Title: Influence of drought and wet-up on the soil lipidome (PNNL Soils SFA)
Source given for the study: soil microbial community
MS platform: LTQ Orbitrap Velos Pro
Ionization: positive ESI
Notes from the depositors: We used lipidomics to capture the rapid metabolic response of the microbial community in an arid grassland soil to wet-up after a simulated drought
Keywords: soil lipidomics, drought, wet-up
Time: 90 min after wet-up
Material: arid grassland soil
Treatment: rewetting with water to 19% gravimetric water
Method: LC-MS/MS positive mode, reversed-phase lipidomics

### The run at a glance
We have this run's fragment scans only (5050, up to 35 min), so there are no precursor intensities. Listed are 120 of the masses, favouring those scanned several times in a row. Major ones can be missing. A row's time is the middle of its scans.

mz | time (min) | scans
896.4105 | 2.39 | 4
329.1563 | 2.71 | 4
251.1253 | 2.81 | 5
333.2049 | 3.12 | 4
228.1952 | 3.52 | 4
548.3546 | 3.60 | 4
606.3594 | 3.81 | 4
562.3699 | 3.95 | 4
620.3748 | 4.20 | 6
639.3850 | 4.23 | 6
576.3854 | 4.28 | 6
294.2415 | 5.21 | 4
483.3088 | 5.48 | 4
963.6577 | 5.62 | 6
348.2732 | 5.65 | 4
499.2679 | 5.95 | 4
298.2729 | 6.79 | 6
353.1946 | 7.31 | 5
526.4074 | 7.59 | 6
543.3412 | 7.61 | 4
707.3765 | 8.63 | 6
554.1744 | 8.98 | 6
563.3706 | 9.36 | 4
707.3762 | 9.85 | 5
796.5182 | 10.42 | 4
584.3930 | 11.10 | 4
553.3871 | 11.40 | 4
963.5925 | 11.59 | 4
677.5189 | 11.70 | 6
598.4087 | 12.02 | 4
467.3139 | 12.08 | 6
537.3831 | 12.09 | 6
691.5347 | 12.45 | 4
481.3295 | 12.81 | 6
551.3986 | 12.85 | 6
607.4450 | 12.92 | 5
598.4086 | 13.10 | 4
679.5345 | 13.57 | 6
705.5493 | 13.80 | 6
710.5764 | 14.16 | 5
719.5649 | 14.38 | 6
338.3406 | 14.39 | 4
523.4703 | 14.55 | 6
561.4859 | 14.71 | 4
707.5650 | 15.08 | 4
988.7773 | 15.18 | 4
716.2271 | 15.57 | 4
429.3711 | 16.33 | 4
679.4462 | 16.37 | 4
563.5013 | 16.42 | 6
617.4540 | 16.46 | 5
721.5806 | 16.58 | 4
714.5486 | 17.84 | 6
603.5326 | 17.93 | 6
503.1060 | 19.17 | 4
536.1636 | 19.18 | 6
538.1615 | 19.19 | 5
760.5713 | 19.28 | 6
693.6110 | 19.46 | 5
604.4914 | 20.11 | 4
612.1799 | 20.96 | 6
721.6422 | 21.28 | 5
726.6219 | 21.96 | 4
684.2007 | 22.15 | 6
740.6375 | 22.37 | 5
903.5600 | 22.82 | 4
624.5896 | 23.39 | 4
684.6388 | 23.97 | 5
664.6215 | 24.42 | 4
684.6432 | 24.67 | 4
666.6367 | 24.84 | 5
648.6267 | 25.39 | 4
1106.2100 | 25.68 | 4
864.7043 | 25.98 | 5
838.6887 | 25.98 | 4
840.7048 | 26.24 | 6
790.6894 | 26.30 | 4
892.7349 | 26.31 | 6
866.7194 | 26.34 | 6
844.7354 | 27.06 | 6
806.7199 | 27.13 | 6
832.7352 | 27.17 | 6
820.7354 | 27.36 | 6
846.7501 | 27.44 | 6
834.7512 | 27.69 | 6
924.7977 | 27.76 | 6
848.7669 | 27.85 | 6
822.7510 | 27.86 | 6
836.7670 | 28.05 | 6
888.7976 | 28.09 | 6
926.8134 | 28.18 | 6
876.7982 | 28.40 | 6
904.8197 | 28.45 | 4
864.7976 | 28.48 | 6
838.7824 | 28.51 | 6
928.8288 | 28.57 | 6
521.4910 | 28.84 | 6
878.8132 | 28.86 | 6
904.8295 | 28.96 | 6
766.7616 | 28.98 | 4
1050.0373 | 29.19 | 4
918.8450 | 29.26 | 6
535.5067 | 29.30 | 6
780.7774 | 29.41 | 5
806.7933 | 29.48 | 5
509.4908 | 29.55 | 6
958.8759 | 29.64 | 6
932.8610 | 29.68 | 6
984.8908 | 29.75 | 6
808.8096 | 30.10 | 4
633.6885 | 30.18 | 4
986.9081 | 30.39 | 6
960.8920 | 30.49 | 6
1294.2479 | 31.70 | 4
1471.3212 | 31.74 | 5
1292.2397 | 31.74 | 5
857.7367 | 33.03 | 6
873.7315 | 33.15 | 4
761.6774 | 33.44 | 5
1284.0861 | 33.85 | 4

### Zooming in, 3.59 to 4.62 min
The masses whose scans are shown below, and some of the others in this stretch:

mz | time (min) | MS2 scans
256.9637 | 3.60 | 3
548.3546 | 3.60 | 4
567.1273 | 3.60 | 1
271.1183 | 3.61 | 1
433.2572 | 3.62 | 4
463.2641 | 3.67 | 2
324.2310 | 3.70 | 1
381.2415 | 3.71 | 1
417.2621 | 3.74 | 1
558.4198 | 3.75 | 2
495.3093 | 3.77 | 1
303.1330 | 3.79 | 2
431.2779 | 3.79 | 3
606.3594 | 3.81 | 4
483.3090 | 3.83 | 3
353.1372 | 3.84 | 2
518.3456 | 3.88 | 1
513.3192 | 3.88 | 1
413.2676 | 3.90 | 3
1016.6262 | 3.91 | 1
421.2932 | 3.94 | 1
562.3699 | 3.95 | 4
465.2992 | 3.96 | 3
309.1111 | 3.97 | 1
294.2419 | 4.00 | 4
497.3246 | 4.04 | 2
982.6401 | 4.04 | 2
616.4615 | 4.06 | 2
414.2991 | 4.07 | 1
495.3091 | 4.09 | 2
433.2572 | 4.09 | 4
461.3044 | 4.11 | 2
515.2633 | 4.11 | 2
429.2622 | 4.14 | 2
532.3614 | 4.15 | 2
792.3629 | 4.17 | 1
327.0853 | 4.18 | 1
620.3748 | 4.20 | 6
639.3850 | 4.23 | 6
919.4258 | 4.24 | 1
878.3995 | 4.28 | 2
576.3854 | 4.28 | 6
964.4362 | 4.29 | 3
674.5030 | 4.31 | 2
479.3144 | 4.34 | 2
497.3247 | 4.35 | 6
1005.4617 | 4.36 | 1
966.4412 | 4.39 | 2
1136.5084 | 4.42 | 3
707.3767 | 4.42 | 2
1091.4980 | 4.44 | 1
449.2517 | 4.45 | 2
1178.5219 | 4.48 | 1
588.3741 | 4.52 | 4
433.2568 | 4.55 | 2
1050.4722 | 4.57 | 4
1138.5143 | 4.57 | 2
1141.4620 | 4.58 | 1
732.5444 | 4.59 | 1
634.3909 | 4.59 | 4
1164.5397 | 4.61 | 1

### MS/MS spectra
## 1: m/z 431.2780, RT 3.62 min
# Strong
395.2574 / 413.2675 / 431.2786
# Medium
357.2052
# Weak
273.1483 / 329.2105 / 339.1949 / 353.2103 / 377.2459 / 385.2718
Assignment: Composition C26H39O5+; not identified further. (p = 1.00).
Peak assignments:
431.2786 C26H39O5+ precursor
413.2675 C26H37O4+ (loss of H2O)
395.2574 C26H35O3+ (loss of 2 H2O)
357.2052 C22H29O4+ (loss of C4H10O)
329.2105 C21H29O3+

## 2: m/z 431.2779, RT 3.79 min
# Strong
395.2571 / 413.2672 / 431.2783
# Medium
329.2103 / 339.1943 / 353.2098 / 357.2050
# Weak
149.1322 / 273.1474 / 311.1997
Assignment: Composition C26H39O5+; not identified further. (p = 1.00).
Peak assignments:
431.2783 C26H39O5+ precursor
413.2672 C26H37O4+ (loss of H2O)
395.2571 C26H35O3+ (loss of 2 H2O)
357.2050 C22H29O4+ (loss of C4H10O)
353.2098 C23H29O3+
329.2103 C21H29O3+
273.1474 C17H21O3+

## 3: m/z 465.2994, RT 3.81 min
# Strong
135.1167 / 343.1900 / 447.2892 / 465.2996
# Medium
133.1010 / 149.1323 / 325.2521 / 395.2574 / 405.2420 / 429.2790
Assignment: Composition C30H41O4+; not identified further. (p = 0.92).
Peak assignments:
465.2996 C30H41O4+ precursor
447.2892 C30H39O3+ (loss of H2O)
429.2790 C30H37O2+ (loss of 2 H2O)
405.2420 C27H33O3+ (loss of C3H8O)
395.2574 C26H35O3+ (loss of C4H6O)
343.1900 C21H27O4+
325.2521 C23H33O+
149.1323 C11H17+
135.1167 C10H15+
133.1010 C10H13+

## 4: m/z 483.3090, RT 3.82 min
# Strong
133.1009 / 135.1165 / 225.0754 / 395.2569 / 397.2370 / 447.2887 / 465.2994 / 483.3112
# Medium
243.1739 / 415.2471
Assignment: Composition C30H43O5+; not identified further. (p = 1.00).
Peak assignments:
483.3112 C30H43O5+ precursor
465.2994 C30H41O4+ (loss of H2O)
447.2887 C30H39O3+ (loss of 2 H2O)
415.2471 C25H35O5+ (loss of C5H8)
397.2370 C25H33O4+ (loss of C5H10O)
395.2569 C26H35O3+ (loss of C4H8O2)
243.1739 C17H23O+
225.0754 C11H13O5+
135.1165 C10H15+
133.1009 C10H13+

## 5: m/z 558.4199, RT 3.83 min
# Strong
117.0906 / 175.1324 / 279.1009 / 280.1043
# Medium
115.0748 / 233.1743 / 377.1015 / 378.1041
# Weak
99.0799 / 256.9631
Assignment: Likely PPG (9), CC(O)COC(C)COC(C)COC(C)COC(C)COC(C)COC(C)COC(C)COC(C)CO (C27H56O10, [M+NH4]+). (p = 0.76).
Candidates for C27H56O10 [M+NH4]+, with the chance of each:
76% PPG (9), CC(O)COC(C)COC(C)COC(C)COC(C)COC(C)COC(C)COC(C)COC(C)CO
24% none of these
Peak assignments:
233.1743 C12H25O4+
175.1324 C9H19O3+
117.0906 C6H13O2+
115.0748 C6H11O2+

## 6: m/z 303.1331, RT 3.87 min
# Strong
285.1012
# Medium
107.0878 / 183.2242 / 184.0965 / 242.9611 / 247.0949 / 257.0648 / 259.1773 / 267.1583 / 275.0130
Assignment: Best ion formula, uncertain: C16H19N2O4+. This scan alone may not settle the call.

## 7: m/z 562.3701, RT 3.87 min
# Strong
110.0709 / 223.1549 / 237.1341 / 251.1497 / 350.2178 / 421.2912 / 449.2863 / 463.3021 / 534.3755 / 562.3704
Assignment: C28H48N7O5+; most likely C28H47N7O5 as [M+H]+. No structure assigned. (p = 0.80). Likely class: Carboxylic acids and derivatives.
Peak assignments:
562.3704 C28H48N7O5+ precursor
534.3755 C27H48N7O4+ (loss of CO)
463.3021 C23H39N6O4+ (loss of C5H9NO)
449.2863 C22H37N6O4+
421.2912 C21H37N6O3+
350.2178 C17H28N5O3+
251.1497 C12H19N4O2+
237.1341 C11H17N4O2+
223.1549 C11H19N4O+
110.0709 C5H8N3+

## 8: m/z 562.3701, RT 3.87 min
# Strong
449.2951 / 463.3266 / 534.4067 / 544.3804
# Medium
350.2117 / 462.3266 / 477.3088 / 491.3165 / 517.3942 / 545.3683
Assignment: Best ion formula, uncertain: C28H48N7O5+. This scan alone may not settle the call.

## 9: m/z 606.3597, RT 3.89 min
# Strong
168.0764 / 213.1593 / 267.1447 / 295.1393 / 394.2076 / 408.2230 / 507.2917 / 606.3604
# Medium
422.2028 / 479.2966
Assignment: No confident match or formula.

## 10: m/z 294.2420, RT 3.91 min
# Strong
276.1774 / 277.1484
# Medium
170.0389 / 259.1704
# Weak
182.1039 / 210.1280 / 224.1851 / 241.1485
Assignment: Composition C18H32NO2+; not identified further. This scan alone may not settle the call. Much of the strong signal is not assigned to this ion.

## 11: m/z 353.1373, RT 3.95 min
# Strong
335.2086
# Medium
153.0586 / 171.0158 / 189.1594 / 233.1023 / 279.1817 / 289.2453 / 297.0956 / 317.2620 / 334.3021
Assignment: Composition C21H21O5+; not identified further. This scan alone may not settle the call. Much of the strong signal is not assigned to this ion.

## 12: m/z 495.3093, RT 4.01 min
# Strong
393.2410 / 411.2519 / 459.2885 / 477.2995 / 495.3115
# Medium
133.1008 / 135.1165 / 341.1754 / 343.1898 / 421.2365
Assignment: Best ion formula, uncertain: C31H43O5+. This ion alone may not settle the call. (p = 0.61).
Peak assignments:
495.3115 C31H43O5+ precursor
477.2995 C31H41O4+ (loss of H2O)
459.2885 C31H39O3+ (loss of 2 H2O)
421.2365 C27H33O4+ (loss of C4H10O)
411.2519 C26H35O4+ (loss of C5H8O)
393.2410 C26H33O3+
343.1898 C21H27O4+
135.1165 C10H15+
133.1008 C10H13+

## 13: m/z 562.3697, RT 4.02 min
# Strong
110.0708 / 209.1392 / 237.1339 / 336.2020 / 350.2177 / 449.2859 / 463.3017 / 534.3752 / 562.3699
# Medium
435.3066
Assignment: C28H48N7O5+; most likely C28H47N7O5 as [M+H]+. No structure assigned. (p = 0.80). Likely class: Carboxylic acids and derivatives.
Peak assignments:
562.3699 C28H48N7O5+ precursor
534.3752 C27H48N7O4+ (loss of CO)
463.3017 C23H39N6O4+ (loss of C5H9NO)
449.2859 C22H37N6O4+
435.3066 C22H39N6O3+
350.2177 C17H28N5O3+
336.2020 C16H26N5O3+
237.1339 C11H17N4O2+
209.1392 C10H17N4O+
110.0708 C5H8N3+

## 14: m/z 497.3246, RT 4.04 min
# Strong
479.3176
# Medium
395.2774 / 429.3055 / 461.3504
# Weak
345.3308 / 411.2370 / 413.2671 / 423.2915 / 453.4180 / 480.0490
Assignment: Composition C31H45O5+; not identified further. This scan alone may not settle the call.

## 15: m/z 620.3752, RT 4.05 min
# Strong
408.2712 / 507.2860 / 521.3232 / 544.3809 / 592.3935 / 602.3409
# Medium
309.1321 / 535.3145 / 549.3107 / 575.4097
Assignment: Best ion formula, uncertain: C33H51N5NaO5+. (p = 0.55).
Peak assignments:
507.2860 C30H39N2O5+

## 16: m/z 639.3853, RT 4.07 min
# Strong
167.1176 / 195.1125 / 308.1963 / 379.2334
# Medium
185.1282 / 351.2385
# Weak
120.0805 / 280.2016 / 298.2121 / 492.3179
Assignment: Best ion formula, uncertain: C34H51N6O6+. (p = 0.82). Likely class: Carboxylic acids and derivatives.
Peak assignments:
379.2334 C19H31N4O4+
351.2385 C18H31N4O3+
308.1963 C16H26N3O3+
298.2121 C15H28N3O3+
195.1125 C10H15N2O2+
185.1282 C9H17N2O2+
167.1176 C9H15N2O+

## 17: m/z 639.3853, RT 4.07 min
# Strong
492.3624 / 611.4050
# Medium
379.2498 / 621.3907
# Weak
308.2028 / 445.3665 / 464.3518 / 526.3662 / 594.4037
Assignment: Best ion formula, uncertain: C36H56NaO8+.

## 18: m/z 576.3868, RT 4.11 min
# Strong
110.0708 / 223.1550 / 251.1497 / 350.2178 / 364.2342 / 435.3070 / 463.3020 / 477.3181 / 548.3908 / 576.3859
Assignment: C29H50N7O5+; most likely C29H49N7O5 as [M+H]+. No structure assigned. (p = 0.88). Likely class: Carboxylic acids and derivatives.
Peak assignments:
576.3859 C29H50N7O5+ precursor
548.3908 C28H50N7O4+ (loss of CO)
463.3020 C23H39N6O4+
350.2178 C17H28N5O3+
251.1497 C12H19N4O2+
223.1550 C11H19N4O+
110.0708 C5H8N3+

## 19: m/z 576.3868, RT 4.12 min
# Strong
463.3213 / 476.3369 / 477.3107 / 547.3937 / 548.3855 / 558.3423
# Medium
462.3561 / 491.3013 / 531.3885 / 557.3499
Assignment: Best ion formula, uncertain: C29H50N7O5+. This scan alone may not settle the call.

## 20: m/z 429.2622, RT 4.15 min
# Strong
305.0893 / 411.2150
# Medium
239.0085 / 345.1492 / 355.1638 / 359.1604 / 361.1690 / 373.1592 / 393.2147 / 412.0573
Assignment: Composition C26H37O5+; not identified further. This scan alone may not settle the call. Much of the strong signal is not assigned to this ion.

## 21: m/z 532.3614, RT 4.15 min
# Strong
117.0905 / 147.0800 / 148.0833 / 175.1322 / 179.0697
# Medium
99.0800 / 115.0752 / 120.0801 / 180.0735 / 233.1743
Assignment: Fragments with one fitting formula: 120.0801 C8H10N+, 117.0905 C6H13O2+, 115.0752 C6H11O2+, 99.0800 C6H11O+.

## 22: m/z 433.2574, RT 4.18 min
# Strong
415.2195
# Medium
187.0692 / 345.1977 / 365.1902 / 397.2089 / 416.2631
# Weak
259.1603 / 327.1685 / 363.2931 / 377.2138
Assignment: Composition C25H37O6+; not identified further. This scan alone may not settle the call. Much of the strong signal is not assigned to this ion.

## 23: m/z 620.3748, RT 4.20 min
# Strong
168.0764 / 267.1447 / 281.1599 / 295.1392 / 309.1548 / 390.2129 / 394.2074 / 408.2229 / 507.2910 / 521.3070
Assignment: Not annotated.

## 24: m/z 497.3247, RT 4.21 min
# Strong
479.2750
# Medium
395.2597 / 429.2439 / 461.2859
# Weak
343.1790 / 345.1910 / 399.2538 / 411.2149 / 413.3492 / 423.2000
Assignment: Composition C31H45O5+; not identified further. This scan alone may not settle the call. Much of the strong signal is not assigned to this ion.

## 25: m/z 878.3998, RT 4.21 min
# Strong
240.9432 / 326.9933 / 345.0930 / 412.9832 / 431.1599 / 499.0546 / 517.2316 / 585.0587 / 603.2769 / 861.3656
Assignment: Best ion formula, uncertain: C40H64NO20+. This ion alone may not settle the call.

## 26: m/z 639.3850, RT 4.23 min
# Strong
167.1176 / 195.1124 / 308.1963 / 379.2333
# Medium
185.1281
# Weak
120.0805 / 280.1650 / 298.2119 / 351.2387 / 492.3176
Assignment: Best ion formula, uncertain: C34H51N6O6+. (p = 0.82). Likely class: Carboxylic acids and derivatives.
Peak assignments:
379.2333 C19H31N4O4+
351.2387 C18H31N4O3+
308.1963 C16H26N3O3+
298.2119 C15H28N3O3+
280.1650 C14H22N3O3+
195.1124 C10H15N2O2+
185.1281 C9H17N2O2+
167.1176 C9H15N2O+

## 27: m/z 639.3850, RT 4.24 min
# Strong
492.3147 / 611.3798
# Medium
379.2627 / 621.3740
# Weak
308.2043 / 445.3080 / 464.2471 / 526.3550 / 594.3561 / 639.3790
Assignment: Best ion formula, uncertain: C34H51N6O6+. This scan alone may not settle the call. (p = 0.81).
Peak assignments:
639.3790 C34H51N6O6+ precursor
621.3740 C34H49N6O5+ (loss of H2O)
492.3147 C25H42N5O5+
379.2627 C26H35O2+

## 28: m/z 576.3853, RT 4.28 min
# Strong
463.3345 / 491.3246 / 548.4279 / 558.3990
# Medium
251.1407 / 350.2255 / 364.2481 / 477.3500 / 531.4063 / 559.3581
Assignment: Best ion formula, uncertain: C29H50N7O5+. This scan alone may not settle the call.

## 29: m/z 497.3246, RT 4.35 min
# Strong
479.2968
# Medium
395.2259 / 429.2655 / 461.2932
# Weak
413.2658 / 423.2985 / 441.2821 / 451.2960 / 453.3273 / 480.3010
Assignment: Composition C31H45O5+; not identified further. This scan alone may not settle the call. Much of the strong signal is not assigned to this ion.

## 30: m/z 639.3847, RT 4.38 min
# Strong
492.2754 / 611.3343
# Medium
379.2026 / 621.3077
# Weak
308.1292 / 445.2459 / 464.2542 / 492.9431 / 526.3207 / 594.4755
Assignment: Best ion formula, uncertain: C34H51N6O6+. This scan alone may not settle the call.

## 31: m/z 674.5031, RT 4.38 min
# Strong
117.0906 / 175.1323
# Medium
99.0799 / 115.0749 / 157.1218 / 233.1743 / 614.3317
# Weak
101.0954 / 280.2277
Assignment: Likely PPG (11), CC(O)COC(C)COC(C)COC(C)COC(C)COC(C)COC(C)COC(C)COC(C)COC(C)COC(C)CO (C33H68O12, [M+NH4]+). (p = 0.70). Likely class: Organooxygen compounds.
Candidates for C33H68O12 [M+NH4]+, with the chance of each:
70% PPG (11), CC(O)COC(C)COC(C)COC(C)COC(C)COC(C)COC(C)COC(C)COC(C)COC(C)COC(C)CO
30% none of these
Peak assignments:
233.1743 C12H25O4+
175.1323 C9H19O3+
157.1218 C9H17O2+
117.0906 C6H13O2+
115.0749 C6H11O2+
99.0799 C6H11O+

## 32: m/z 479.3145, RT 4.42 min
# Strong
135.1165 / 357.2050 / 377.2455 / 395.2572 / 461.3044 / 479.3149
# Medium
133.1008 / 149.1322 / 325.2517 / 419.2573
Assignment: Composition C31H43O4+; not identified further. This ion alone may not settle the call. (p = 0.94).
Peak assignments:
479.3149 C31H43O4+ precursor
461.3044 C31H41O3+ (loss of H2O)
419.2573 C28H35O3+ (loss of C3H8O)
395.2572 C26H35O3+ (loss of C5H8O)
377.2455 C26H33O2+
357.2050 C22H29O4+
325.2517 C23H33O+
149.1322 C11H17+
135.1165 C10H15+
133.1008 C10H13+

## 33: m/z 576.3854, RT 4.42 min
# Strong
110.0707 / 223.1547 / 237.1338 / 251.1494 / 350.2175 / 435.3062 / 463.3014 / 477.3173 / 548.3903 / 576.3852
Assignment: C29H50N7O5+; most likely C29H49N7O5 as [M+H]+. No structure assigned. (p = 0.88). Likely class: Carboxylic acids and derivatives.
Peak assignments:
576.3852 C29H50N7O5+ precursor
548.3903 C28H50N7O4+ (loss of CO)
477.3173 C24H41N6O4+ (loss of C5H9NO)
463.3014 C23H39N6O4+
435.3062 C22H39N6O3+
350.2175 C17H28N5O3+
251.1494 C12H19N4O2+
237.1338 C11H17N4O2+
223.1547 C11H19N4O+
110.0707 C5H8N3+

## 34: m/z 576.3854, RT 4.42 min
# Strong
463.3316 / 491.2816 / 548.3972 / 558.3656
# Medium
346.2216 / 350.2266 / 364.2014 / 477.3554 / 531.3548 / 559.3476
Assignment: Best ion formula, uncertain: C29H50N7O5+. This scan alone may not settle the call.

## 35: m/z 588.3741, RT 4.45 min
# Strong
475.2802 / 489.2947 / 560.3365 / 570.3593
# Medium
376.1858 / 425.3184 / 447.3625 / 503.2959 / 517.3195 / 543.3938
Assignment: Best ion formula, uncertain: C31H50N5O6+. This scan alone may not settle the call. (p = 0.79).
Peak assignments:
489.2947 C27H41N2O6+ (loss of C4H9N3)
475.2802 C26H39N2O6+
376.1858 C19H26N3O5+

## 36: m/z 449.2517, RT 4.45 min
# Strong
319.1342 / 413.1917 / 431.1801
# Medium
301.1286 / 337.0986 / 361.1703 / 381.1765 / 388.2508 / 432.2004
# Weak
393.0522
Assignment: Composition C25H37O7+; not identified further. This scan alone may not settle the call. Much of the strong signal is not assigned to this ion.

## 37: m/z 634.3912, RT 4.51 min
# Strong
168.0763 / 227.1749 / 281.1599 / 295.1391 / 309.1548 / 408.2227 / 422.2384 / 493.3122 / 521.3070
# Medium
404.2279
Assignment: C31H52N7O7+; most likely C31H51N7O7 as [M+H]+. No structure assigned. (p = 0.71).
Peak assignments:
521.3070 C25H41N6O6+
422.2384 C20H32N5O5+
408.2227 C19H30N5O5+
404.2279 C20H30N5O4+
309.1548 C14H21N4O4+
295.1391 C13H19N4O4+
281.1599 C13H21N4O3+
227.1749 C12H23N2O2+
168.0763 C7H10N3O2+

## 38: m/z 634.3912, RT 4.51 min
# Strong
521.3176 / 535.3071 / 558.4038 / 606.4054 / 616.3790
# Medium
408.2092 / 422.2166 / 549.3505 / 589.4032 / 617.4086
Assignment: Best ion formula, uncertain: C31H52N7O7+. This scan alone may not settle the call. (p = 0.69).
Peak assignments:
616.3790 C31H50N7O6+ (loss of H2O)
535.3071 C25H41N7O6+•
521.3176 C26H43N5O6+•
422.2166 C22H32NO7+
408.2092 C18H28N6O5+•

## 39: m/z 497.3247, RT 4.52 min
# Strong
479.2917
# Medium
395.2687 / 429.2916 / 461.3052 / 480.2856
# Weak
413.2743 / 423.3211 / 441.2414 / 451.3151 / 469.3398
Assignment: Composition C31H45O5+; not identified further. This scan alone may not settle the call. Much of the strong signal is not assigned to this ion.

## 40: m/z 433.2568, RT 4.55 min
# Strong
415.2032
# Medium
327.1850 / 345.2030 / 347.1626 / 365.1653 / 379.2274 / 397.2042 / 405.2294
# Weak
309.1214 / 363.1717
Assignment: Composition C25H37O6+; not identified further. This scan alone may not settle the call. Much of the strong signal is not assigned to this ion.

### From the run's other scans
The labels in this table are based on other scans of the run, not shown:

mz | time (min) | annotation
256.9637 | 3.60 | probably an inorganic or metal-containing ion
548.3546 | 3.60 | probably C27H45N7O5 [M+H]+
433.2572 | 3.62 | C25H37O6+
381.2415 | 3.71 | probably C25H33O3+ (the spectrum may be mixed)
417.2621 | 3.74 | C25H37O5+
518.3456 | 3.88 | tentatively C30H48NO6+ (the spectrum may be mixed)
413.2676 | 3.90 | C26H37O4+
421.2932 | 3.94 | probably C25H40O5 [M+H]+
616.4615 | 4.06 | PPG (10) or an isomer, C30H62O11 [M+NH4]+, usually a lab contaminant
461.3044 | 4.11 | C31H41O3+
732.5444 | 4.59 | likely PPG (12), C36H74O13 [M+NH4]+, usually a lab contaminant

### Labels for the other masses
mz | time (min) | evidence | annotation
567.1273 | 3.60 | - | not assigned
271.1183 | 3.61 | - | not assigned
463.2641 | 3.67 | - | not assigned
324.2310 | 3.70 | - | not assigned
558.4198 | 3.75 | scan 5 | likely PPG (9), C27H56O10 [M+NH4]+, usually a lab contaminant
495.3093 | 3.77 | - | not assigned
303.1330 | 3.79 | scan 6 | tentatively C16H19N2O4+
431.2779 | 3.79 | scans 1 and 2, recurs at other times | C26H39O5+ (perhaps background, or a peak's tail)
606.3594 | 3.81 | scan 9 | not assigned
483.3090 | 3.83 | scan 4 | C30H43O5+
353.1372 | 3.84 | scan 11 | probably C21H21O5+ (the spectrum may be mixed)
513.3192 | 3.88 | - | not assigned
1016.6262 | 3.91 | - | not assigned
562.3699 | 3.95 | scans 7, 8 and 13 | probably C28H47N7O5 [M+H]+
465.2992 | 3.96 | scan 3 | C30H41O4+
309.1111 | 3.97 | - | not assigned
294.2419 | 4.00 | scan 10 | probably C18H32NO2+ (the spectrum may be mixed)
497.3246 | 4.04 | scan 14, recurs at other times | probably C31H45O5+ (perhaps background, or a peak's tail)
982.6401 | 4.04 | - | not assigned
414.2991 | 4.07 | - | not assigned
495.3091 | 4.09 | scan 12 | tentatively C31H43O5+
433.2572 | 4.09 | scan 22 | probably C25H37O6+ (the spectrum may be mixed)
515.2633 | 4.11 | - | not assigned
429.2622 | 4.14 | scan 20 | probably C26H37O5+ (the spectrum may be mixed)
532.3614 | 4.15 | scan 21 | not assigned
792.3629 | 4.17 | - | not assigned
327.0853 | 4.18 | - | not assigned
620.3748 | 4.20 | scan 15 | tentatively C33H51N5NaO5+
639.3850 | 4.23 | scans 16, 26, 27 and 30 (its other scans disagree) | tentatively C34H51N6O6+
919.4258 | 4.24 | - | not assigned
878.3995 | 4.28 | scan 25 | tentatively C40H64NO20+
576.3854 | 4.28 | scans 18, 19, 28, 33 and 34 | probably C29H49N7O5 [M+H]+
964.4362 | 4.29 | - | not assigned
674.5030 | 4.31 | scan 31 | likely PPG (11), C33H68O12 [M+NH4]+, usually a lab contaminant
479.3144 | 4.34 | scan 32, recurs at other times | probably C31H43O4+ (perhaps background, or a peak's tail)
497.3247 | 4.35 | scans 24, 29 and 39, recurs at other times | probably C31H45O5+ (the spectrum may be mixed) (perhaps background, or a peak's tail)
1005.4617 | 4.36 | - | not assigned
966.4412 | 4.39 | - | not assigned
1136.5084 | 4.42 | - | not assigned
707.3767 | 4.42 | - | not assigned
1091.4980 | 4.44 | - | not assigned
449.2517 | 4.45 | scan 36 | probably C25H37O7+ (the spectrum may be mixed)
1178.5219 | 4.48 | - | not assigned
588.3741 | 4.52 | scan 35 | tentatively C31H50N5O6+
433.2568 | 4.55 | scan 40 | probably C25H37O6+ (the spectrum may be mixed)
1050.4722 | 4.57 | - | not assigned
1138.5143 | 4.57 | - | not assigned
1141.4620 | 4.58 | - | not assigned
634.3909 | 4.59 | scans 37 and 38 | probably C31H51N7O7 [M+H]+
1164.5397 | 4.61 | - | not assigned